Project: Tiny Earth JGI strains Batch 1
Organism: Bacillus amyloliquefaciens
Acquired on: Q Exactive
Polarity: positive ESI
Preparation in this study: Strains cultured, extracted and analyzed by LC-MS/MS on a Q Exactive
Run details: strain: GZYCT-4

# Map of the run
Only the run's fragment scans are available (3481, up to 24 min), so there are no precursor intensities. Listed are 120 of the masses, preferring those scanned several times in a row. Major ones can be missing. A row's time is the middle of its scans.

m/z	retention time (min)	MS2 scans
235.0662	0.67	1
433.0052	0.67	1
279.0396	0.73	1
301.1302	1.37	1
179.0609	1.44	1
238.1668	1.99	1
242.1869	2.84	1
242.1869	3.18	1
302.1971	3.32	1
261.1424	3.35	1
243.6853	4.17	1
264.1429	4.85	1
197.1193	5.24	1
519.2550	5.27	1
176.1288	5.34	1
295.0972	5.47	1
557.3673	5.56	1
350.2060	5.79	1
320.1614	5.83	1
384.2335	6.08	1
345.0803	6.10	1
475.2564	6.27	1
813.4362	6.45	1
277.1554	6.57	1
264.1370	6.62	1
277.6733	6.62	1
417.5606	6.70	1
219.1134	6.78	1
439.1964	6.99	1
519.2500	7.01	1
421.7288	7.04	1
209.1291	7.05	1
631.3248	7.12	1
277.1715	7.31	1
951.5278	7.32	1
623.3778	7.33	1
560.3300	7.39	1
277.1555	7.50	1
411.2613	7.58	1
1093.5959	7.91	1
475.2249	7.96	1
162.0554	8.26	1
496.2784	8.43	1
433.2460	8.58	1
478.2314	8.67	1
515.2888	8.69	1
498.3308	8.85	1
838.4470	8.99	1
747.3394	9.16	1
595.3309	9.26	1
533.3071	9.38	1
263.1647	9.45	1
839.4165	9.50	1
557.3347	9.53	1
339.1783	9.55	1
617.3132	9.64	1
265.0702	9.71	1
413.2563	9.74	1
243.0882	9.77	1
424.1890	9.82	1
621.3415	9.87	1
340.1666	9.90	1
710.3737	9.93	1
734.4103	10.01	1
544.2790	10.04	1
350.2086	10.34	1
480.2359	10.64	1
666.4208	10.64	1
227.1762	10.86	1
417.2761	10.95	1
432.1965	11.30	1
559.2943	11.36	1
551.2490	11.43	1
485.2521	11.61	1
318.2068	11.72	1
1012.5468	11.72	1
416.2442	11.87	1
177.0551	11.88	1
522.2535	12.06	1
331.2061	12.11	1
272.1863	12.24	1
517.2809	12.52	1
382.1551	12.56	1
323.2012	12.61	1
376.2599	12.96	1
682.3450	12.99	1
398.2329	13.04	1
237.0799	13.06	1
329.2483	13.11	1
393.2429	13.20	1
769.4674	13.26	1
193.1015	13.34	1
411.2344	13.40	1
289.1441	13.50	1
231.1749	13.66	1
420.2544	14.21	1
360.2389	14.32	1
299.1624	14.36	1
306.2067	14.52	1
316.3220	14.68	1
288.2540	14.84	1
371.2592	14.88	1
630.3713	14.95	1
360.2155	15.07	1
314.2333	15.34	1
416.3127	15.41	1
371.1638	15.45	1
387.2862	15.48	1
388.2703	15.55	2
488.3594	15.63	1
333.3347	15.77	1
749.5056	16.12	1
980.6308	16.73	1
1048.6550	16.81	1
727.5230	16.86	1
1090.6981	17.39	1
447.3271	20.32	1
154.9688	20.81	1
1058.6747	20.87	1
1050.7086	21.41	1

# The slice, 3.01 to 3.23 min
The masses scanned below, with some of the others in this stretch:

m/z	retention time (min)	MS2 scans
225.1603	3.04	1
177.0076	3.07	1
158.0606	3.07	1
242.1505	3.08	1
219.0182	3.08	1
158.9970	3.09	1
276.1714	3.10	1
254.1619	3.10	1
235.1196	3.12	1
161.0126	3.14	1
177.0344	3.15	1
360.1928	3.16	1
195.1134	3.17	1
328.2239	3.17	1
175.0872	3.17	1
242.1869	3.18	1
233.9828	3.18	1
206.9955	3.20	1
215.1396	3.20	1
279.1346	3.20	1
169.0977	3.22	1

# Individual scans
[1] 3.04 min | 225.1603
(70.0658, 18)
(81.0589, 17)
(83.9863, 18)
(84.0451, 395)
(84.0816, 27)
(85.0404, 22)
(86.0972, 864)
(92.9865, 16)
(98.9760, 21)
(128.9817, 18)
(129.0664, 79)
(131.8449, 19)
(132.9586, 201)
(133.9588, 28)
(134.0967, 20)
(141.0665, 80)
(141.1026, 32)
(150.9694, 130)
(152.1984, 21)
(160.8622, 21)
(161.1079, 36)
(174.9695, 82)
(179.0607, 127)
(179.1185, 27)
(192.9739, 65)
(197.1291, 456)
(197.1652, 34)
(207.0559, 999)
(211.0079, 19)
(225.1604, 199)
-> Ion formula C12H21N2O2+; adduct and structure open. Confidence 0.96.
Annotated peaks:
- 225.1604 C12H21N2O2+ (precursor)
- 197.1291 C10H17N2O2+ (loss of C2H4)
- 141.0665 C6H9N2O2+ (loss of C6H12)
- 129.0664 C5H9N2O2+ (loss of C7H12)
- 86.0972 C5H12N+
- 84.0451 C4H6NO+

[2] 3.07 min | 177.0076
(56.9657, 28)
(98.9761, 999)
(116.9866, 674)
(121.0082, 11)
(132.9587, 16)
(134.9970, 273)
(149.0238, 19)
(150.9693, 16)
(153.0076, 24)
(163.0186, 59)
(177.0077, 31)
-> Probably not a sample metabolite as such: calcium adduct ion, CaC4H9O5+. Confidence 0.91.

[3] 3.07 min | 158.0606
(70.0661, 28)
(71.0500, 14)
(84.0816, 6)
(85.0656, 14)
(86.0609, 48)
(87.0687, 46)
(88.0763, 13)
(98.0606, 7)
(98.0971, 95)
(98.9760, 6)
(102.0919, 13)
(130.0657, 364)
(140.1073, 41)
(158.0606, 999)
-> Best ion formula, uncertain: C10H8NO+. Confidence 0.50.
Annotated peaks:
- 158.0606 C10H8NO+ (precursor)
- 130.0657 C9H8N+ (loss of CO)

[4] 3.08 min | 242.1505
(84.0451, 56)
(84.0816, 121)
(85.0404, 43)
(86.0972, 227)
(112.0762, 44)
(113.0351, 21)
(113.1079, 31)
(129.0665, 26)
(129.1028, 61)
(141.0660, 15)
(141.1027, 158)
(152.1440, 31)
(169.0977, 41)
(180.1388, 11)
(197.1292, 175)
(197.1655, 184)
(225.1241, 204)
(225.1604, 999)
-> Ion C11H20N3O3+, likely [M+H]+ of C11H19N3O3; structure open.

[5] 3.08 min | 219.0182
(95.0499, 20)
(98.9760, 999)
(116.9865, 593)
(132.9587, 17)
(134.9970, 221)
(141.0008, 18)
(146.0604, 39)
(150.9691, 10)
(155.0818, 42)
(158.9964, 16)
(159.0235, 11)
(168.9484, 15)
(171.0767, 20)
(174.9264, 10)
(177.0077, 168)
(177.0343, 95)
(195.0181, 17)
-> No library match. Tentative formulas, best first: C4H13O6P2+ 0.21. Mass differences fit C2H2O to 177.0077.

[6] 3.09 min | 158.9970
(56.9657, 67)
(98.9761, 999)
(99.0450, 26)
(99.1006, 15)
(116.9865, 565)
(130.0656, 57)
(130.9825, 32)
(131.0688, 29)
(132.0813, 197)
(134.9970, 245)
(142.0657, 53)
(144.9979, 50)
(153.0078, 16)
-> Probably not a sample metabolite as such: calcium adduct ion, CaC4H7O4+. Confidence 0.72.

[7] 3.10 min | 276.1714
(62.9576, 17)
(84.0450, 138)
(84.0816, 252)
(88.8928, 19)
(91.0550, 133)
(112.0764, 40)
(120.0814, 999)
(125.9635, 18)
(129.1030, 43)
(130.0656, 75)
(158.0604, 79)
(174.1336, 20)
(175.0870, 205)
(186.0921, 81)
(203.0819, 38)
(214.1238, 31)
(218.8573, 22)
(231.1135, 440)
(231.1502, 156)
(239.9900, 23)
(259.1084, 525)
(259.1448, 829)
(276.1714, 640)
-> Best ion formula, uncertain: C15H22N3O2+. Confidence 0.58.
Ranked candidates for C15H21N3O2 [M+H]+:
- 3-(4-aminobutyl)-6-benzylpiperazine-2,5-dione, NCCCCC1NC(=O)C(Cc2ccccc2)NC1=O, p=0.38
- other, p=0.62
Annotated peaks:
- 276.1714 C15H22N3O2+ (precursor)
- 259.1448 C15H19N2O2+ (loss of NH3)
- 231.1502 C14H19N2O+ (loss of CH3NO)
- 231.1135 C13H15N2O2+ (loss of C2H7N)
- 186.0921 C12H12NO+ (loss of C3H10N2O)
- 175.0870 C10H11N2O+
- 158.0604 C10H8NO+
- 130.0656 C9H8N+
- 129.1030 C6H13N2O+
- 120.0814 C8H10N+
- 91.0550 C7H7+
- 84.0816 C5H10N+
- 84.0450 C4H6NO+

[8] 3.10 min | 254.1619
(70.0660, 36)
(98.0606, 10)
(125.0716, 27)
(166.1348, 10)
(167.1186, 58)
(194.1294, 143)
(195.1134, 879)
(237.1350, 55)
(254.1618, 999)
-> Tentatively Verpacamide A, NC(N)=NCCCC1NC(=O)C2CCCN2C1=O or a related isomer (C11H19N5O2, [M+H]+). Confidence 0.60. Likely class: Carboxylic acids and derivatives.
Annotated peaks:
- 254.1618 C11H20N5O2+ (precursor)
- 237.1350 C11H17N4O2+ (loss of NH3)
- 195.1134 C10H15N2O2+ (loss of CH5N3)
- 194.1294 C10H16N3O+ (loss of CH4N2O)
- 167.1186 C9H15N2O+ (loss of C2H5N3O)
- 70.0660 C4H8N+

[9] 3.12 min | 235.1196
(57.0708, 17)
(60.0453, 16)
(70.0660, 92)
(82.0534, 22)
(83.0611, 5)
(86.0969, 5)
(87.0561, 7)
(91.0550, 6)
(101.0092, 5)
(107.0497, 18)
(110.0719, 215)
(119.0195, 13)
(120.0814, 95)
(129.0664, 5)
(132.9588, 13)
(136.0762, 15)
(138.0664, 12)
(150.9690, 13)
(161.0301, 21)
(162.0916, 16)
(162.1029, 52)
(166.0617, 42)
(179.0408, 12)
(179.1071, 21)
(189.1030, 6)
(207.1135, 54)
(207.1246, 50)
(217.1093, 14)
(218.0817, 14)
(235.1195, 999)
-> Likely Cyclo(his-pro), O=C1C(Cc2cnc[nH]2)N=C(O)C2CCCN12 (C11H14N4O2, [M+H]+). Confidence 0.74. Likely class: Carboxylic acids and derivatives.
Ranked candidates for C11H14N4O2 [M+H]+:
- Cyclo(his-pro), O=C1C(Cc2cnc[nH]2)N=C(O)C2CCCN12, p=0.74
- other, p=0.26
Annotated peaks:
- 235.1195 C11H15N4O2+ (precursor)
- 217.1093 C11H13N4O+ (loss of H2O)
- 207.1246 C10H15N4O+ (loss of CO)
- 166.0617 C7H8N3O2+ (loss of C4H7N)
- 162.1029 C9H12N3+ (loss of C2H3NO2)
- 162.0916 C10H12NO+ (loss of CH3N3O)
- 138.0664 C6H8N3O+ (loss of C5H7NO)
- 136.0762 C8H10NO+ (loss of C3H5N3O)
- 120.0814 C8H10N+
- 110.0719 C5H8N3+ histidine immonium
- 107.0497 C7H7O+
- 70.0660 C4H8N+ pyrrolinium (proline/pyrrolidine immonium)
- 60.0453 C2H6NO+
- 57.0708 C4H9+

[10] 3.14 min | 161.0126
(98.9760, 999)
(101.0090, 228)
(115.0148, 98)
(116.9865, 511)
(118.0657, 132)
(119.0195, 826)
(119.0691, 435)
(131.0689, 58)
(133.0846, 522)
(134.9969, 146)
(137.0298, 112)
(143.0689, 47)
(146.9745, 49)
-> Probably not a sample metabolite as such: magnesium adduct ion, MgC4H9O3S+. Confidence 0.77.

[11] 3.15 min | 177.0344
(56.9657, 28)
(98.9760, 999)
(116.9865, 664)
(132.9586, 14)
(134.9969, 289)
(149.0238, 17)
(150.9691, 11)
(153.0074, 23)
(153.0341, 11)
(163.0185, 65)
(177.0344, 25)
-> Probably not a sample metabolite as such: calcium adduct ion, CaC7H9N2O+. Confidence 0.73.

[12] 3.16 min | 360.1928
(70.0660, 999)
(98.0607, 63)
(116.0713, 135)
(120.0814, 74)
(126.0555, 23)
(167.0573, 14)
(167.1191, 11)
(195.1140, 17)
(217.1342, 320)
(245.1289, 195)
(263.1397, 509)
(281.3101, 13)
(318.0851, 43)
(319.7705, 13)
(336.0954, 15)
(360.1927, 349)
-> Tentatively Pro-Pro-Phe, O=C(O)C(Cc1ccccc1)NC(=O)C1CCCN1C(=O)C1CCCN1 or a related isomer (C19H25N3O4, [M+H]+). Confidence 0.52.
Ranked candidates for C19H25N3O4 [M+H]+:
- Pro-Pro-Phe, O=C(O)C(Cc1ccccc1)NC(=O)C1CCCN1C(=O)C1CCCN1, p=0.35
- Pro-Phe-Pro, O=C(NC(Cc1ccccc1)C(=O)N1CCCC1C(=O)O)C1CCCN1, p=0.04
- other, p=0.61
Annotated peaks:
- 360.1927 C19H26N3O4+ (precursor)
- 263.1397 C14H19N2O3+ (loss of C5H7NO)
- 245.1289 C14H17N2O2+
- 217.1342 C13H17N2O+
- 120.0814 C8H10N+
- 116.0713 C5H10NO2+
- 98.0607 C5H8NO+
- 70.0660 C4H8N+

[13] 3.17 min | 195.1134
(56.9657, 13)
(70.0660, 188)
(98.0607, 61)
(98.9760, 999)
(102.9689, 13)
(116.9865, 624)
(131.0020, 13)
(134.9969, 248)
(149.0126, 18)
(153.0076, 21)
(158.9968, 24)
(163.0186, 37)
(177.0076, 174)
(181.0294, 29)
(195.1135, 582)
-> Best ion formula, uncertain: C10H15N2O2+. Some main peaks are unassigned, so the spectrum may be mixed.

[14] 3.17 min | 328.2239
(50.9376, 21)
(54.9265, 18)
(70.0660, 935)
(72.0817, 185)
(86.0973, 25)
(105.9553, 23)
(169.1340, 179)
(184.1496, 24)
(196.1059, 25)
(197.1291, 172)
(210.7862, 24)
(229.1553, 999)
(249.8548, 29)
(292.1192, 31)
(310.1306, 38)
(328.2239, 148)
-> Tentatively Diprotin B, CC(C)CC(NC(=O)C1CCCN1C(=O)C(N)C(C)C)C(=O)O or a related isomer (C16H29N3O4, [M+H]+). Confidence 0.52. Likely class: Carboxylic acids and derivatives.
Ranked candidates for C16H29N3O4 [M+H]+:
- Diprotin B, CC(C)CC(NC(=O)C1CCCN1C(=O)C(N)C(C)C)C(=O)O, p=0.30
- CCC(C)C(NC(=O)C1CCCN1C(=O)C(N)C(C)C)C(=O)O, p=0.11
- other, p=0.59
Annotated peaks:
- 328.2239 C16H30N3O4+ (precursor)
- 229.1553 C11H21N2O3+ (loss of C5H9NO)
- 197.1291 C10H17N2O2+
- 169.1340 C9H17N2O+
- 72.0817 C4H10N+
- 70.0660 C4H8N+

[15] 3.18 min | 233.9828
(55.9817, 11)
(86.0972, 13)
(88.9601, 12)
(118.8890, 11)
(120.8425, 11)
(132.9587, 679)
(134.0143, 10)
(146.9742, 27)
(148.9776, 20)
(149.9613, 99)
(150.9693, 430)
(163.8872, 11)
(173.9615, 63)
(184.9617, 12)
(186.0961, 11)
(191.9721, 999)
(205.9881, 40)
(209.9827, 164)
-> Reads as inorganic or metal-containing ion. Confidence 0.80.

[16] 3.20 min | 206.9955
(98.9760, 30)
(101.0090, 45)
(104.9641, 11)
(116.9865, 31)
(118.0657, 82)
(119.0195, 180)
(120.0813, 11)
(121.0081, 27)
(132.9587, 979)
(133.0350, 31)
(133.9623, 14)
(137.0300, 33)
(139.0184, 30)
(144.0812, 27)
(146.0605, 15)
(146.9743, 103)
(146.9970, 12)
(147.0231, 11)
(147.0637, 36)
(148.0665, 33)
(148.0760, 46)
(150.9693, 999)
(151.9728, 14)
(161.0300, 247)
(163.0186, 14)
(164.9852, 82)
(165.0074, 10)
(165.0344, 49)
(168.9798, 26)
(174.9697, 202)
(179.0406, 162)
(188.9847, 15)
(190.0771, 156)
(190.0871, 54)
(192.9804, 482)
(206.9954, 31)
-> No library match. Formula: undetermined. Mass differences fit CH4O to 174.9697, C2H4O2 to 146.9743.

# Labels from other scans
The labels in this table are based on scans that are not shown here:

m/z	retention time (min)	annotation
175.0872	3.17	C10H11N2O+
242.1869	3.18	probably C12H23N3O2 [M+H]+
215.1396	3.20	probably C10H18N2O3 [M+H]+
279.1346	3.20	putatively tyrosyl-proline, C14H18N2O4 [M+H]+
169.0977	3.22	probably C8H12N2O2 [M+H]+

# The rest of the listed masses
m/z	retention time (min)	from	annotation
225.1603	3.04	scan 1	C12H21N2O2+
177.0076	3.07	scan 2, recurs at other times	probably a calcium adduct ion (perhaps background, or a peak's tail)
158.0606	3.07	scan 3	tentatively C10H8NO+
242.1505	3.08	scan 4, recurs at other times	probably C11H19N3O3 [M+H]+ (perhaps background, or a peak's tail)
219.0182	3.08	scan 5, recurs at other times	not assigned (perhaps background, or a peak's tail)
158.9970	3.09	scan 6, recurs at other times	probably a calcium adduct ion (perhaps background, or a peak's tail)
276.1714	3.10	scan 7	tentatively C15H22N3O2+
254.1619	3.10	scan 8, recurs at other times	tentatively Verpacamide A or an isomer, C11H19N5O2 [M+H]+ (perhaps background, or a peak's tail)
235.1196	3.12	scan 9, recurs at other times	likely Cyclo(his-pro), C11H14N4O2 [M+H]+ (perhaps background, or a peak's tail)
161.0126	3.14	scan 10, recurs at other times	probably a magnesium adduct ion (perhaps background, or a peak's tail)
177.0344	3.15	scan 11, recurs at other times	probably a calcium adduct ion (perhaps background, or a peak's tail)
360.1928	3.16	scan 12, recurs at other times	tentatively Pro-Pro-Phe or an isomer, C19H25N3O4 [M+H]+ (perhaps background, or a peak's tail)
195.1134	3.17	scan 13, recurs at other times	tentatively C10H15N2O2+ (the spectrum may be mixed) (perhaps background, or a peak's tail)
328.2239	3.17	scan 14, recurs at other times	tentatively Diprotin B or an isomer, C16H29N3O4 [M+H]+ (perhaps background, or a peak's tail)
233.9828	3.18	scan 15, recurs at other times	probably an inorganic or metal-containing ion (perhaps background, or a peak's tail)
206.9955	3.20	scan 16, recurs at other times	not assigned (perhaps background, or a peak's tail)